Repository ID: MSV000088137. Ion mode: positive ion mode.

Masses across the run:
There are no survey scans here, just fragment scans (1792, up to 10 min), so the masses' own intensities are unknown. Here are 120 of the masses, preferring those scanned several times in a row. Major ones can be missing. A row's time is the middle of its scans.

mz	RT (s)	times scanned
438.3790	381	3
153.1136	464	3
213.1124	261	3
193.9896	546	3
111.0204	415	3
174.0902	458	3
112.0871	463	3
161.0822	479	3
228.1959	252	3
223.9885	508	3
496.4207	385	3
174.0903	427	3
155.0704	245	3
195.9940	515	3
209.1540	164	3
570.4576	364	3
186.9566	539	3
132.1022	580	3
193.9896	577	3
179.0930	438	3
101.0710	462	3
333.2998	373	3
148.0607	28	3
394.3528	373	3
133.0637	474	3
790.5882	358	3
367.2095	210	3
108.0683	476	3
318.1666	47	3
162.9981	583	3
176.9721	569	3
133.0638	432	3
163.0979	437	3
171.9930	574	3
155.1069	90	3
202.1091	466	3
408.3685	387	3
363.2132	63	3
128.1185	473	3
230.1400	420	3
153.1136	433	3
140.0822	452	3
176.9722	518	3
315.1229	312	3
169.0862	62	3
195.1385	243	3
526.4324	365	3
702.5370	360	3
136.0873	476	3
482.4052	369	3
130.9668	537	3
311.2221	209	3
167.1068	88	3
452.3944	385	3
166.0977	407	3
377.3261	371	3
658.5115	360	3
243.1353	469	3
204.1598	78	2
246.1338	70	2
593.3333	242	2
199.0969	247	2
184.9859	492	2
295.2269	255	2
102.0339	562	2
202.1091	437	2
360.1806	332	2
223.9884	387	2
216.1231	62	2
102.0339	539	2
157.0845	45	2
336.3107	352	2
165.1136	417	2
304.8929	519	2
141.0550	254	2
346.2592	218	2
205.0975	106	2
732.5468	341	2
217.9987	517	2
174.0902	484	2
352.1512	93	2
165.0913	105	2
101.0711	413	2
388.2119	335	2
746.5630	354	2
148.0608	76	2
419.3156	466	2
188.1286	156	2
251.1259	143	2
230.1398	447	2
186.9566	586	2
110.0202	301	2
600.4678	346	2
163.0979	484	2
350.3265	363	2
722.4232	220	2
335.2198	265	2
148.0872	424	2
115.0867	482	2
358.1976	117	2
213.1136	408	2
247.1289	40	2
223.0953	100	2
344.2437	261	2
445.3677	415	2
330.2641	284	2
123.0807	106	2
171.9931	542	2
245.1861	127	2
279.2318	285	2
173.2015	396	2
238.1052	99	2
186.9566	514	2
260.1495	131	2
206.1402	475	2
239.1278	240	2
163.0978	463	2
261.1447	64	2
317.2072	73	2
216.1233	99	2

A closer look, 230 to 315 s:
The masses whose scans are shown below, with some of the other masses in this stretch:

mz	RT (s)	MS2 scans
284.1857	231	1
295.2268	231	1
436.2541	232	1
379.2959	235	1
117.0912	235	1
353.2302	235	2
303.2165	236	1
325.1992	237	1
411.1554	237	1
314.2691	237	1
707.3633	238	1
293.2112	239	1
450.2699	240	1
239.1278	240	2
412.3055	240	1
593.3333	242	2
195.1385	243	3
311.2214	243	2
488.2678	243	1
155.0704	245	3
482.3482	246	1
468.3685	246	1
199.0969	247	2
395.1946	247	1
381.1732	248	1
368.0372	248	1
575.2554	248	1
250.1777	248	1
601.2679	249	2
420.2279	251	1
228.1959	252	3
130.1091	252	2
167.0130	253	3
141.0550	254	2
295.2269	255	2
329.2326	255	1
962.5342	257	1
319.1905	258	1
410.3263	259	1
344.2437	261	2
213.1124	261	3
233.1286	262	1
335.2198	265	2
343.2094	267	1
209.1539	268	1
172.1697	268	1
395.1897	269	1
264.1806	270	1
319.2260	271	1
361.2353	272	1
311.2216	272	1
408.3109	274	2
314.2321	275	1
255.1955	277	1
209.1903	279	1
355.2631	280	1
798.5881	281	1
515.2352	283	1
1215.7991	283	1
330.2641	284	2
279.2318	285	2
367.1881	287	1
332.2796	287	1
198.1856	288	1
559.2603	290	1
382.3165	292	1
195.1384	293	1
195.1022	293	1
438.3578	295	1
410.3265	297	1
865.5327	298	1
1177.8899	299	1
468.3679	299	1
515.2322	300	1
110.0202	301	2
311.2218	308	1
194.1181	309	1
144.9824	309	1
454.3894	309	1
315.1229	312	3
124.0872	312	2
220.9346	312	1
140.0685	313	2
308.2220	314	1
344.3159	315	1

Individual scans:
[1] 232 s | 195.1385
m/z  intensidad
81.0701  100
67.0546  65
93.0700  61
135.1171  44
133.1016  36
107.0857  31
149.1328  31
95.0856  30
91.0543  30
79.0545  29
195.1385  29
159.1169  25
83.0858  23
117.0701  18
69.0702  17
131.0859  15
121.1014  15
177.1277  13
Ion formula C12H19O2+; adduct and structure open.
Peak formulas, by exact mass:
- 195.1385 = C12H19O2+ precursor
- 177.1277 = C12H17O+
- 159.1169 = C12H15+
- 149.1328 = C11H17+
- 135.1171 = C10H15+
- 133.1016 = C10H13+
- 131.0859 = C10H11+
- 121.1014 = C9H13+
- 117.0701 = C9H9+
- 107.0857 = C8H11+
- 95.0856 = C7H11+
- 93.0700 = C7H9+
- 91.0543 = C7H7+
- 83.0858 = C6H11+
- 81.0701 = C6H9+
- 79.0545 = C6H7+
- 69.0702 = C5H9+
- 67.0546 = C5H7+

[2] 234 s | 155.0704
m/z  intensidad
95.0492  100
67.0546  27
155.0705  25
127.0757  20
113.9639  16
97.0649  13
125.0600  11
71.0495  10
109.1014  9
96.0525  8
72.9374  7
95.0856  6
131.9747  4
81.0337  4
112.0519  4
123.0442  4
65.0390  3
Ion formula C8H11O3+; adduct and structure open.
Peak formulas, by exact mass:
- 155.0705 = C8H11O3+ precursor
- 127.0757 = C7H11O2+
- 125.0600 = C7H9O2+
- 97.0649 = C6H9O+
- 95.0492 = C6H7O+
- 81.0337 = C5H5O+
- 71.0495 = C4H7O+
- 67.0546 = C5H7+

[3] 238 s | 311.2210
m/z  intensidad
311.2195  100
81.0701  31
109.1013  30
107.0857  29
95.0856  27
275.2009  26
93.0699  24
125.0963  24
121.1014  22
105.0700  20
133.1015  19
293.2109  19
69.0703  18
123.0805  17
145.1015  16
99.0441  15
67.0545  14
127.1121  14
Level 3: C18H32O5 | [M+H-H2O]+ | FA 18:2;O3 or isomer. Class: fatty acid.
Peak formulas, by exact mass:
- 311.2195 = C18H31O4+ precursor
- 293.2109 = C18H29O3+
- 275.2009 = C18H27O2+
- 145.1015 = C11H13+
- 133.1015 = C10H13+
- 125.0963 = C8H13O+
- 123.0805 = C8H11O+
- 121.1014 = C9H13+
- 109.1013 = C8H13+
- 107.0857 = C8H11+
- 105.0700 = C8H9+
- 95.0856 = C7H11+
- 93.0699 = C7H9+
- 81.0701 = C6H9+
- 69.0703 = C5H9+
- 67.0545 = C5H7+

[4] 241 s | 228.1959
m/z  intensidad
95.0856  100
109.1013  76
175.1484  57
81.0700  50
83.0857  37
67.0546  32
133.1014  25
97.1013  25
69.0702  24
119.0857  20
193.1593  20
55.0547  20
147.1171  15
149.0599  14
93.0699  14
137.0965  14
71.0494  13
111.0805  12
Ion formula C13H26NO2+; adduct and structure open. Likely class: Fatty Acyls.
Peak formulas, by exact mass:
- 193.1593 = C13H21O+
- 175.1484 = C13H19+
- 147.1171 = C11H15+
- 133.1014 = C10H13+
- 119.0857 = C9H11+
- 111.0805 = C7H11O+
- 109.1013 = C8H13+
- 97.1013 = C7H13+
- 95.0856 = C7H11+
- 93.0699 = C7H9+
- 83.0857 = C6H11+
- 81.0700 = C6H9+
- 71.0494 = C4H7O+
- 69.0702 = C5H9+
- 67.0546 = C5H7+
- 55.0547 = C4H7+

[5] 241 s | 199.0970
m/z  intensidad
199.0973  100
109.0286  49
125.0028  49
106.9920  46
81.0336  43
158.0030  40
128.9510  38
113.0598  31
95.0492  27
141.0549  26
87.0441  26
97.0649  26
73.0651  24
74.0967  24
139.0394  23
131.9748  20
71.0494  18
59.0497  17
Tentative composition C10H15O4+.
Peak formulas, by exact mass:
- 199.0973 = C10H15O4+ precursor
- 141.0549 = C7H9O3+
- 139.0394 = C7H7O3+
- 113.0598 = C6H9O2+
- 109.0286 = C6H5O2+
- 97.0649 = C6H9O+
- 95.0492 = C6H7O+
- 87.0441 = C4H7O2+
- 81.0336 = C5H5O+
- 73.0651 = C4H9O+
- 71.0494 = C4H7O+
- 59.0497 = C3H7O+

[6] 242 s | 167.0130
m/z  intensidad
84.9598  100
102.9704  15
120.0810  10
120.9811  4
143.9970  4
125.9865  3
Reads as calcium adduct ion (CaC5H7N2O2+).

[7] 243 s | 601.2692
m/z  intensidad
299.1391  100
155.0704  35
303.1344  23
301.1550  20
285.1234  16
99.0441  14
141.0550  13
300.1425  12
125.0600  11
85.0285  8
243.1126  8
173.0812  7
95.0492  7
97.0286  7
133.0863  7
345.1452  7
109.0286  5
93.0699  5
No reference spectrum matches. Candidate ion formulas, none certain: C30H41N4O7S+, score 0.16. Low-mass fragments fit 173.0812 C8H13O4+, 155.0704 C8H11O3+, 141.0550 C7H9O3+, 133.0863 C6H13O3+, 125.0600 C7H9O2+, 109.0286 C6H5O2+, 99.0441 C5H7O2+, 97.0286 C5H5O2+, 95.0492 C6H7O+, 85.0285 C4H5O2+.

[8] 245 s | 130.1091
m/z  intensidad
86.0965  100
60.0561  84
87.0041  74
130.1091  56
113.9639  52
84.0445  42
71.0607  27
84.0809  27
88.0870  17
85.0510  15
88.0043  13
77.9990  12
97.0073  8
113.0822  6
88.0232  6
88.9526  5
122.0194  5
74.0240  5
C4H12N5+; most likely C4H11N5 as [M+H]+. No structure assigned. Some main peaks are unassigned, so the spectrum may be mixed.

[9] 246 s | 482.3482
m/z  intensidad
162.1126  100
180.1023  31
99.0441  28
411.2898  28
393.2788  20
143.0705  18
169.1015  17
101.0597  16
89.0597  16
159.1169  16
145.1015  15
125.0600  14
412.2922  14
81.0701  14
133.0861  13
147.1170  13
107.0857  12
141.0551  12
Ion formula C27H48NO6+; adduct and structure open. Likely class: Steroids and steroid derivatives. A better scan would help confirm this.
Peak formulas, by exact mass:
- 411.2898 = C27H39O3+
- 393.2788 = C27H37O2+
- 180.1023 = C10H14NO2+
- 169.1015 = C13H13+
- 162.1126 = C7H16NO3+
- 159.1169 = C12H15+
- 147.1170 = C11H15+
- 145.1015 = C11H13+
- 143.0705 = C7H11O3+
- 141.0551 = C7H9O3+
- 125.0600 = C7H9O2+
- 107.0857 = C8H11+
- 101.0597 = C5H9O2+
- 99.0441 = C5H7O2+
- 81.0701 = C6H9+

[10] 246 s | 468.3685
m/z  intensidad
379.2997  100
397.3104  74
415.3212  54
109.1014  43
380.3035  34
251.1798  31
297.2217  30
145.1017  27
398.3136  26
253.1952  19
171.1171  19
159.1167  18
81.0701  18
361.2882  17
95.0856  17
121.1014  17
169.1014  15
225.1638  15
C27H50NO5+; most likely C27H46O5 as [M+NH4]+. No structure assigned. Likely class: Steroids and steroid derivatives.
Peak formulas, by exact mass:
- 415.3212 = C27H43O3+
- 397.3104 = C27H41O2+
- 379.2997 = C27H39O+
- 253.1952 = C19H25+
- 251.1798 = C19H23+
- 225.1638 = C17H21+
- 171.1171 = C13H15+
- 169.1014 = C13H13+
- 159.1167 = C12H15+
- 145.1017 = C11H13+
- 121.1014 = C9H13+
- 109.1014 = C8H13+
- 95.0856 = C7H11+
- 81.0701 = C6H9+

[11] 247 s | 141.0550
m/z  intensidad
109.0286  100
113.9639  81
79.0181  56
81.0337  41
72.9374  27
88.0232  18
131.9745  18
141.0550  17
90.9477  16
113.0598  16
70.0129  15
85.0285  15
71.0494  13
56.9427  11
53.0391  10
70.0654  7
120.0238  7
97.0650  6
C7H9O3+; most likely C7H8O3 as [M+H]+. No structure assigned.
Peak formulas, by exact mass:
- 141.0550 = C7H9O3+ precursor
- 113.0598 = C6H9O2+
- 109.0286 = C6H5O2+
- 97.0650 = C6H9O+
- 85.0285 = C4H5O2+
- 81.0337 = C5H5O+
- 79.0181 = C5H3O+
- 71.0494 = C4H7O+
- 53.0391 = C4H5+

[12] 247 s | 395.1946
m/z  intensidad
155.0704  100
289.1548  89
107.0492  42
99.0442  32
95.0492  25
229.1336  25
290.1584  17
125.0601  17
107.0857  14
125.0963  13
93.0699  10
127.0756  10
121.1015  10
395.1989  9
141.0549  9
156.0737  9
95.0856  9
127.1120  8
C23H27N2O4+; most likely C23H26N2O4 as [M+H]+. No structure assigned.
Peak formulas, by exact mass:
- 395.1989 = C23H27N2O4+ precursor
- 289.1548 = C16H21N2O3+
- 229.1336 = C14H17N2O+
- 155.0704 = C8H11O3+
- 141.0549 = C7H9O3+
- 127.1120 = C8H15O+
- 127.0756 = C7H11O2+
- 125.0963 = C8H13O+
- 125.0601 = C7H9O2+
- 121.1015 = C9H13+
- 107.0857 = C8H11+
- 107.0492 = C7H7O+
- 99.0442 = C5H7O2+
- 95.0856 = C7H11+
- 95.0492 = C6H7O+
- 93.0699 = C7H9+

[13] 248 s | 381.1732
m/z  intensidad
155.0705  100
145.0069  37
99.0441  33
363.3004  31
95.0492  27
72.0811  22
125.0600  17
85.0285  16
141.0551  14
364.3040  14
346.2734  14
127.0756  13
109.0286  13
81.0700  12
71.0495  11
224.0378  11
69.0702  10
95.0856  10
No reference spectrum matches. No confident formula. Low-mass fragments fit 155.0705 C8H11O3+, 141.0551 C7H9O3+, 127.0756 C7H11O2+, 125.0600 C7H9O2+, 109.0286 C6H5O2+, 99.0441 C5H7O2+, 95.0856 C7H11+, 95.0492 C6H7O+, 85.0285 C4H5O2+, 81.0700 C6H9+, 72.0811 C4H10N+, 71.0495 C4H7O+, 69.0702 C5H9+.

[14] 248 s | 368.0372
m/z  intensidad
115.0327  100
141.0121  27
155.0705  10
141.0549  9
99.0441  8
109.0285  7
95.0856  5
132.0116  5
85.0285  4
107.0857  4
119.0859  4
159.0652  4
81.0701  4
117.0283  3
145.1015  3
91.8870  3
C14H14N3O5S2+; most likely C14H13N3O5S2 as [M+H]+. No structure assigned.
Possible structures for C14H13N3O5S2 [M+H]+ (probability):
- 5'-Hydroxy meloxicam, Cc1cnc(NC(=O)C2=C(O)c3c(O)cccc3S(=O)(=O)N2C)s1 (24%)
- Cc1cnc(NC(=O)C2=C(O)c3cc(O)ccc3S(=O)(=O)N2C)s1 (in silico) (6%)
- Cc1cnc(NC(=O)C2C(=O)c3ccc(O)cc3S(=O)(=O)N2C)s1 (in silico) (3%)
- none of these (67%)
Peak formulas, by exact mass:
- 155.0705 = C8H11O3+
- 141.0549 = C7H9O3+
- 141.0121 = C5H5N2OS+
- 132.0116 = C4H6NO2S+
- 115.0327 = C4H7N2S+
- 109.0285 = C6H5O2+
- 99.0441 = C5H7O2+
- 85.0285 = C4H5O2+

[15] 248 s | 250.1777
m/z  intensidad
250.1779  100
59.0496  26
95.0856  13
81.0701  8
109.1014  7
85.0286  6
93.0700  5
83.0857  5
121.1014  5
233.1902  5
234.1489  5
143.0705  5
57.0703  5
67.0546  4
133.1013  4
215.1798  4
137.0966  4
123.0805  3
[M+Na]+ of C13H25NO2; a weak lead is 13-aminotridec-8-enoic acid, NCCCCC=CCCCCCCC(=O)O or something close to it. Another ion of the same compound would help confirm this.
Peak formulas, by exact mass:
- 250.1779 = C13H25NNaO2+ precursor
- 137.0966 = C9H13O+
- 133.1013 = C10H13+
- 123.0805 = C8H11O+
- 121.1014 = C9H13+
- 109.1014 = C8H13+
- 95.0856 = C7H11+
- 93.0700 = C7H9+
- 85.0286 = C4H5O2+
- 83.0857 = C6H11+
- 81.0701 = C6H9+
- 67.0546 = C5H7+
- 59.0496 = C3H7O+
- 57.0703 = C4H9+

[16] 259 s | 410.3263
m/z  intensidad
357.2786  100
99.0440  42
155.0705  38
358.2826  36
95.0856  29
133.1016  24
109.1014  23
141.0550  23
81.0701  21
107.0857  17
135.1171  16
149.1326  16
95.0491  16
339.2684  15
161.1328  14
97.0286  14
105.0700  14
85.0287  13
Ion formula C24H44NO4+; adduct and structure open. Likely class: Steroids and steroid derivatives.
Peak formulas, by exact mass:
- 357.2786 = C24H37O2+
- 339.2684 = C24H35O+
- 161.1328 = C12H17+
- 155.0705 = C8H11O3+
- 149.1326 = C11H17+
- 141.0550 = C7H9O3+
- 135.1171 = C10H15+
- 133.1016 = C10H13+
- 109.1014 = C8H13+
- 107.0857 = C8H11+
- 105.0700 = C8H9+
- 99.0440 = C5H7O2+
- 97.0286 = C5H5O2+
- 95.0856 = C7H11+
- 95.0491 = C6H7O+
- 85.0287 = C4H5O2+
- 81.0701 = C6H9+

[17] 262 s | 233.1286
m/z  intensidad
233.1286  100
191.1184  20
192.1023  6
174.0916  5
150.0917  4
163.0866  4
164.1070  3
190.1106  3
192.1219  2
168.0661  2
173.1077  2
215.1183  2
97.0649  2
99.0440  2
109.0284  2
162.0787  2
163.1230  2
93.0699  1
C13H17N2O2+; most likely C13H16N2O2 as [M+H]+. No structure assigned.
Peak formulas, by exact mass:
- 233.1286 = C13H17N2O2+ precursor
- 215.1183 = C13H15N2O+
- 192.1023 = C11H14NO2+
- 191.1184 = C11H15N2O+
- 190.1106 = C11H14N2O+•
- 174.0916 = C11H12NO+
- 173.1077 = C11H13N2+
- 164.1070 = C10H14NO+
- 163.1230 = C10H15N2+
- 163.0866 = C9H11N2O+
- 150.0917 = C9H12NO+
- 109.0284 = C6H5O2+
- 99.0440 = C5H7O2+
- 97.0649 = C6H9O+
- 93.0699 = C7H9+

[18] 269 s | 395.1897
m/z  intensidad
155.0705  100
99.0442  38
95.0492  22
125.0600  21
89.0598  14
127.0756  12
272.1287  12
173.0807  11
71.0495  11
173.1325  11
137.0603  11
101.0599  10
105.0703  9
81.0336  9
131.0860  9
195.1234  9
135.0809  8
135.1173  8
Tentative composition C17H31O10+. A better scan would help confirm this.
Peak formulas, by exact mass:
- 195.1234 = C8H19O5+
- 173.1325 = C13H17+
- 173.0807 = C8H13O4+
- 155.0705 = C8H11O3+
- 137.0603 = C8H9O2+
- 135.1173 = C10H15+
- 135.0809 = C9H11O+
- 131.0860 = C10H11+
- 127.0756 = C7H11O2+
- 125.0600 = C7H9O2+
- 105.0703 = C8H9+
- 101.0599 = C5H9O2+
- 99.0442 = C5H7O2+
- 95.0492 = C6H7O+
- 89.0598 = C4H9O2+
- 81.0336 = C5H5O+
- 71.0495 = C4H7O+

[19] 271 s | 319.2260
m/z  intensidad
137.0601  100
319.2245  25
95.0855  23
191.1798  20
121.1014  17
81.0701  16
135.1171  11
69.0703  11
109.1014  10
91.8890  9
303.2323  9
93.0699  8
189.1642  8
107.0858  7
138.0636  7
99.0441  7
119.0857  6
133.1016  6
Ion formula C20H31O3+; adduct and structure open.
Peak formulas, by exact mass:
- 319.2245 = C20H31O3+ precursor
- 191.1798 = C14H23+
- 189.1642 = C14H21+
- 137.0601 = C8H9O2+
- 135.1171 = C10H15+
- 133.1016 = C10H13+
- 121.1014 = C9H13+
- 119.0857 = C9H11+
- 109.1014 = C8H13+
- 107.0858 = C8H11+
- 99.0441 = C5H7O2+
- 95.0855 = C7H11+
- 93.0699 = C7H9+
- 81.0701 = C6H9+
- 69.0703 = C5H9+

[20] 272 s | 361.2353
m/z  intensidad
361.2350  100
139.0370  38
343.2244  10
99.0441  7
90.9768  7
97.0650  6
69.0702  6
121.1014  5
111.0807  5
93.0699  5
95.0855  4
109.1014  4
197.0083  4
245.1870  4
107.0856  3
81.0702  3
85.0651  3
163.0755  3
C20H34NaO4+; most likely C20H34O4 as [M+Na]+. No structure assigned.
Peak formulas, by exact mass:
- 361.2350 = C20H34NaO4+ precursor
- 343.2244 = C20H32NaO3+
- 245.1870 = C15H26NaO+
- 163.0755 = C10H11O2+
- 139.0370 = C5H8NaO3+
- 121.1014 = C9H13+
- 111.0807 = C7H11O+
- 109.1014 = C8H13+
- 107.0856 = C8H11+
- 99.0441 = C5H7O2+
- 97.0650 = C6H9O+
- 95.0855 = C7H11+
- 93.0699 = C7H9+
- 85.0651 = C5H9O+
- 81.0702 = C6H9+
- 69.0702 = C5H9+

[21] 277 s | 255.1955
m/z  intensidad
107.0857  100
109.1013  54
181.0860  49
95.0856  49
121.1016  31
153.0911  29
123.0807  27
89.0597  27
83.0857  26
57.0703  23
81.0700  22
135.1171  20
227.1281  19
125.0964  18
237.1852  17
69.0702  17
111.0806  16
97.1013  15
C15H27O3+; most likely C15H26O3 as [M+H]+. No structure assigned.
Peak formulas, by exact mass:
- 237.1852 = C15H25O2+
- 153.0911 = C9H13O2+
- 135.1171 = C10H15+
- 125.0964 = C8H13O+
- 123.0807 = C8H11O+
- 121.1016 = C9H13+
- 111.0806 = C7H11O+
- 109.1013 = C8H13+
- 107.0857 = C8H11+
- 97.1013 = C7H13+
- 95.0856 = C7H11+
- 83.0857 = C6H11+
- 81.0700 = C6H9+
- 69.0702 = C5H9+
- 57.0703 = C4H9+

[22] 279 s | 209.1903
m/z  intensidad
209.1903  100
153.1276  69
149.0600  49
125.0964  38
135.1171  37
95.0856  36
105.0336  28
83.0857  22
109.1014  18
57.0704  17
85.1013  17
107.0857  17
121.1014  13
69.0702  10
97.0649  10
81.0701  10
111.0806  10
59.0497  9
Ion formula C14H25O+; adduct and structure open.
Peak formulas, by exact mass:
- 209.1903 = C14H25O+ precursor
- 153.1276 = C10H17O+
- 135.1171 = C10H15+
- 125.0964 = C8H13O+
- 121.1014 = C9H13+
- 111.0806 = C7H11O+
- 109.1014 = C8H13+
- 107.0857 = C8H11+
- 97.0649 = C6H9O+
- 95.0856 = C7H11+
- 85.1013 = C6H13+
- 83.0857 = C6H11+
- 81.0701 = C6H9+
- 69.0702 = C5H9+
- 59.0497 = C3H7O+
- 57.0704 = C4H9+

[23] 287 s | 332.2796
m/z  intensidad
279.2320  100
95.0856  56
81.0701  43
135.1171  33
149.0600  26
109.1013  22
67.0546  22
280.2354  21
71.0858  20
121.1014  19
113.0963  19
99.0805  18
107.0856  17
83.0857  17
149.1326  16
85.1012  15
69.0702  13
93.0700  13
C18H38NO4+; most likely C18H34O4 as [M+NH4]+. No structure assigned.
Peak formulas, by exact mass:
- 279.2320 = C18H31O2+
- 149.1326 = C11H17+
- 135.1171 = C10H15+
- 121.1014 = C9H13+
- 113.0963 = C7H13O+
- 109.1013 = C8H13+
- 107.0856 = C8H11+
- 99.0805 = C6H11O+
- 95.0856 = C7H11+
- 93.0700 = C7H9+
- 85.1012 = C6H13+
- 83.0857 = C6H11+
- 81.0701 = C6H9+
- 71.0858 = C5H11+
- 69.0702 = C5H9+
- 67.0546 = C5H7+

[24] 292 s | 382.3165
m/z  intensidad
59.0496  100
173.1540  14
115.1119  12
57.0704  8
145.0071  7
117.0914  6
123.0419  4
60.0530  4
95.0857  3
C19H44NO6+; most likely C19H40O6 as [M+NH4]+. No structure assigned. Likely class: Organooxygen compounds.
Possible structures for C19H40O6 [M+NH4]+ (probability):
- 5,8,11,14-tetramethyl-4,7,10,13,16-pentaoxaicosan-2-ol, CCCCOCC(C)OCC(C)OCC(C)OCC(C)OCC(C)O (21%)
- CCCCOC(C)COC(C)COC(C)COC(C)COC(C)CO (10%)
- CC(C)COC(C)COC(C)COC(C)COC(C)COC(C)CO (6%)
- none of these (63%)
Peak formulas, by exact mass:
- 173.1540 = C10H21O2+
- 117.0914 = C6H13O2+
- 115.1119 = C7H15O+
- 59.0496 = C3H7O+
- 57.0704 = C4H9+

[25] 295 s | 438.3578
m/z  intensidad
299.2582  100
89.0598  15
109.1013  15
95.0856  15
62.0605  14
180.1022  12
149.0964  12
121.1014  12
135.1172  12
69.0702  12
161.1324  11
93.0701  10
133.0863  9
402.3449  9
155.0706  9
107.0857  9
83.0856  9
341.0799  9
Tentative composition C26H48NO4+.
Peak formulas, by exact mass:
- 299.2582 = C18H35O3+
- 180.1022 = C10H14NO2+
- 161.1324 = C12H17+
- 155.0706 = C8H11O3+
- 149.0964 = C10H13O+
- 135.1172 = C10H15+
- 121.1014 = C9H13+
- 109.1013 = C8H13+
- 107.0857 = C8H11+
- 95.0856 = C7H11+
- 93.0701 = C7H9+
- 83.0856 = C6H11+
- 69.0702 = C5H9+
- 62.0605 = C2H8NO+

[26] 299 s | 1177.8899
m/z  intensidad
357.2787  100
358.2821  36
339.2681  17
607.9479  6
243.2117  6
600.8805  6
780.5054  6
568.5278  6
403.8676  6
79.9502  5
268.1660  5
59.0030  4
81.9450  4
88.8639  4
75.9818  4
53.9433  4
Tentative composition C71H122N2O9P+.
Peak formulas, by exact mass:
- 357.2787 = C24H37O2+
- 339.2681 = C24H35O+
- 243.2117 = C18H27+

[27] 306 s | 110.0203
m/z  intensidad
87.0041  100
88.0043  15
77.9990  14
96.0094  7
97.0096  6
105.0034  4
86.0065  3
Likely inorganic or metal-containing ion. A better scan would help confirm this.

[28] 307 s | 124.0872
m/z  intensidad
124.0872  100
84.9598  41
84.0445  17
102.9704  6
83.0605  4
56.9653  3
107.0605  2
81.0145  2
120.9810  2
Tentative composition C6H10N3+. The call may need more than this one scan.

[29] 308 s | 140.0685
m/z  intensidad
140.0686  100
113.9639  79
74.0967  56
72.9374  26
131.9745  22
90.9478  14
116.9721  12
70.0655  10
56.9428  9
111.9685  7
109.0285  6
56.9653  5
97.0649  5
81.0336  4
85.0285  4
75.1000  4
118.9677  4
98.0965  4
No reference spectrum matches. No confident formula. Low-mass fragments fit 70.0655 C4H8N+.

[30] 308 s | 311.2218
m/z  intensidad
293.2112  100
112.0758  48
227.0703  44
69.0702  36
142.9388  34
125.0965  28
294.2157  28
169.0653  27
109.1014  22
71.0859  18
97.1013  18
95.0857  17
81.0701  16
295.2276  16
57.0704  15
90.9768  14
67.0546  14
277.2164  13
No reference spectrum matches. No confident formula. Mass differences fit H2O to 293.2112. Low-mass fragments fit 125.0965 C8H13O+, 109.1014 C8H13+, 97.1013 C7H13+, 95.0857 C7H11+, 81.0701 C6H9+, 71.0859 C5H11+, 69.0702 C5H9+, 67.0546 C5H7+, 57.0704 C4H9+.

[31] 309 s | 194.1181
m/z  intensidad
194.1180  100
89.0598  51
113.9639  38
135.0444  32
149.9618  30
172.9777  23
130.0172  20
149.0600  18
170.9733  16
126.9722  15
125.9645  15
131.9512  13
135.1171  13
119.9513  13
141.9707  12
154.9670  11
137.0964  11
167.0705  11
Ion formula C11H16NO2+; adduct and structure open. A better scan would help confirm this. Some main peaks are unassigned, so the spectrum may be mixed.

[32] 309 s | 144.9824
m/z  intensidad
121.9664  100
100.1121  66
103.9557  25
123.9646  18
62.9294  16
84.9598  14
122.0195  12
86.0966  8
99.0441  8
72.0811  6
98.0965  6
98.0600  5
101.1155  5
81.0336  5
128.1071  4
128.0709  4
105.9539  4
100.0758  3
Likely inorganic or metal-containing ion. A better scan would help confirm this.

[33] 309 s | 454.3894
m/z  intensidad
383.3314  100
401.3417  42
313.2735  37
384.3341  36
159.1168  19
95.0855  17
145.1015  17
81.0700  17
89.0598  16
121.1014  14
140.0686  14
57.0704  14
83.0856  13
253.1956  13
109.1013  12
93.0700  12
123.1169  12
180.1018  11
[M+NH4]+ of C27H48O4; a weak lead is 5beta-cholestane-3alpha,7alpha,12alpha,26-tetrol, CC(CO)CCCC(C)C1CCC2C3C(O)CC4CC(O)CCC4(C)C3CC(O)C12C or something close to it. Likely class: Steroids and steroid derivatives.
Possible structures for C27H48O4 [M+NH4]+ (probability):
- 5beta-cholestane-3alpha,7alpha,12alpha,26-tetrol, CC(CO)CCCC(C)C1CCC2C3C(O)CC4CC(O)CCC4(C)C3CC(O)C12C (11%)
- none of these (89%)
Peak formulas, by exact mass:
- 401.3417 = C27H45O2+
- 383.3314 = C27H43O+
- 313.2735 = C19H37O3+
- 180.1018 = C10H14NO2+
- 159.1168 = C12H15+
- 145.1015 = C11H13+
- 123.1169 = C9H15+
- 121.1014 = C9H13+
- 109.1013 = C8H13+
- 95.0855 = C7H11+
- 93.0700 = C7H9+
- 83.0856 = C6H11+
- 81.0700 = C6H9+
- 57.0704 = C4H9+

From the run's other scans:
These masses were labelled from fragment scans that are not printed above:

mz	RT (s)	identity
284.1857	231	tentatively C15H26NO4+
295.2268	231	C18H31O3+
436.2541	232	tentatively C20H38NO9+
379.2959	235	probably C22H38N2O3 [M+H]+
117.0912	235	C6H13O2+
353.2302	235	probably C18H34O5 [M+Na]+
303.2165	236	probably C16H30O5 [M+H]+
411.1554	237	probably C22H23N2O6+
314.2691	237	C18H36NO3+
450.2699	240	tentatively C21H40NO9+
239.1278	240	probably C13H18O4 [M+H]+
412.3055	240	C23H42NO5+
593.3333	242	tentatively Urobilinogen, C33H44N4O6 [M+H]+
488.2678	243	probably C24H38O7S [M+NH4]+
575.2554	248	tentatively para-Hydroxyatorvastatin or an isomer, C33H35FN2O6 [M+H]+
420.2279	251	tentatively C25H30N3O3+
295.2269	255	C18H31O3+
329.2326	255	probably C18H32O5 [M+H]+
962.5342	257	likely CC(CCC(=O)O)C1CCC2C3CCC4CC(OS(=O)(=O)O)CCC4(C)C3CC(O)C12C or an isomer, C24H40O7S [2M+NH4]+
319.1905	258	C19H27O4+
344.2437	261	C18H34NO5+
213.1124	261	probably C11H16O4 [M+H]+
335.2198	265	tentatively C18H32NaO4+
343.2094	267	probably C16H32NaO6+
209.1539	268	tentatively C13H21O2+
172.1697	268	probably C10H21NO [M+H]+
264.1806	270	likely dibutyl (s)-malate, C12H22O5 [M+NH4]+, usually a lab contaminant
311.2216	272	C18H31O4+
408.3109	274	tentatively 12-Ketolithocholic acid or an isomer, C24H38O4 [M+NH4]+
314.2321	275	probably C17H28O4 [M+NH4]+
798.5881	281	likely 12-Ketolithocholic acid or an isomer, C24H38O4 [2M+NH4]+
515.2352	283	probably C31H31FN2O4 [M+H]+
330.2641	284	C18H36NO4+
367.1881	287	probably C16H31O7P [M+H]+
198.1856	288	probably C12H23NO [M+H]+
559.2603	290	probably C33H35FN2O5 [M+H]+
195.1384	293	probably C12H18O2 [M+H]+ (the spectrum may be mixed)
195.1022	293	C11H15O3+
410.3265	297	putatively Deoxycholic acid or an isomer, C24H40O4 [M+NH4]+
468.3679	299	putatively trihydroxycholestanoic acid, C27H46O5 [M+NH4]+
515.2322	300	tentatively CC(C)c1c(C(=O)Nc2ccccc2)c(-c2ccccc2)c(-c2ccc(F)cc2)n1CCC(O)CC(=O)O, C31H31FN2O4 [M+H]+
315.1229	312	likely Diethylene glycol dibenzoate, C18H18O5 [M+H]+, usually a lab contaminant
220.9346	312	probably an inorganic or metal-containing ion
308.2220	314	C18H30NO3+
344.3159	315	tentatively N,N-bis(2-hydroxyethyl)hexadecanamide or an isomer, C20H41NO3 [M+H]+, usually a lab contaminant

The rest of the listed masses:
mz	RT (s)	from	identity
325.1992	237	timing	probably [M+Na]+ of the molecule that gives 303.2165 (C16H30O5)
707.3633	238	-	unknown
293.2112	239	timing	probably [M+H-2H2O]+ of the molecule that gives 311.2214 (tentatively FA 18:2;O3 or an isomer)
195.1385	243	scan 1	C12H19O2+
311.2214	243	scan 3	tentatively FA 18:2;O3 or an isomer, C18H32O5 [M+H-H2O]+
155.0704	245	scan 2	C8H11O3+
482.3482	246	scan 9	probably C27H48NO6+
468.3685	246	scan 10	probably C27H46O5 [M+NH4]+
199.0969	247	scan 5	tentatively C10H15O4+
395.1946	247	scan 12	probably C23H26N2O4 [M+H]+
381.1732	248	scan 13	unknown
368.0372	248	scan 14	probably C14H13N3O5S2 [M+H]+
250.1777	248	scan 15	tentatively 13-aminotridec-8-enoic acid or an isomer, C13H25NO2 [M+Na]+
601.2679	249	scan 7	unknown
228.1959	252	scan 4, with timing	probably [M+H]+ of the molecule that gives 250.1777 (tentatively 13-aminotridec-8-enoic acid or an isomer)
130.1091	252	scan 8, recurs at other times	probably C4H11N5 [M+H]+ (the spectrum may be mixed) (perhaps background, or a peak's tail)
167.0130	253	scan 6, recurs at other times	probably a calcium adduct ion (perhaps background, or a peak's tail)
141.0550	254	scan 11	probably C7H8O3 [M+H]+
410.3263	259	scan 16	C24H44NO4+
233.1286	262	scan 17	probably C13H16N2O2 [M+H]+
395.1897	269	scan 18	tentatively C17H31O10+
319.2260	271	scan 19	C20H31O3+
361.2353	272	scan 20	probably C20H34O4 [M+Na]+
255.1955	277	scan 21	probably C15H26O3 [M+H]+
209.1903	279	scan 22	C14H25O+
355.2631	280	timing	probably [M+H-2H2O]+ of the molecule that gives 798.5881 (likely 12-Ketolithocholic acid or an isomer)
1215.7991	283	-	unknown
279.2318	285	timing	probably [M+H-2H2O]+ of the molecule that gives 332.2796 (C18H34O4)
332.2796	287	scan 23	probably C18H34O4 [M+NH4]+
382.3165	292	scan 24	probably C19H40O6 [M+NH4]+
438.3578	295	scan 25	tentatively C26H48NO4+
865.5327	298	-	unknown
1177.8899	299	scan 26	tentatively C71H122N2O9P+
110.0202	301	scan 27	probably an inorganic or metal-containing ion
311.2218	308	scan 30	unknown
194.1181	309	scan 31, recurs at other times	probably C11H16NO2+ (the spectrum may be mixed) (perhaps background, or a peak's tail)
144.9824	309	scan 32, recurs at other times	probably an inorganic or metal-containing ion (perhaps background, or a peak's tail)
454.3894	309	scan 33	tentatively 5beta-cholestane-3alpha,7alpha,12alpha,26-tetrol or an isomer, C27H48O4 [M+NH4]+
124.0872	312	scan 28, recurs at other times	tentatively C6H10N3+ (perhaps background, or a peak's tail)
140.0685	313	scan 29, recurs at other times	unknown (perhaps background, or a peak's tail)

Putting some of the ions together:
- At 236 s, 2 masses probably come from one molecule, C16H30O5: 303.2165 [M+H]+ and 325.1992 [M+Na]+.
- At 243 s, 2 masses probably come from one molecule, tentatively FA 18:2;O3 or an isomer (C18H32O5): 311.2214 [M+H-H2O]+ and 293.2112 [M+H-2H2O]+.
- At 248 s, 2 masses probably come from one molecule, tentatively 13-aminotridec-8-enoic acid or an isomer (C13H25NO2): 250.1777 [M+Na]+ and 228.1959 [M+H]+.
- At 281 s, 2 masses probably come from one molecule, likely 12-Ketolithocholic acid or an isomer (C24H38O4): 798.5881 [2M+NH4]+ and 355.2631 [M+H-2H2O]+.
- At 287 s, 2 masses probably come from one molecule, C18H34O4: 332.2796 [M+NH4]+ and 279.2318 [M+H-2H2O]+.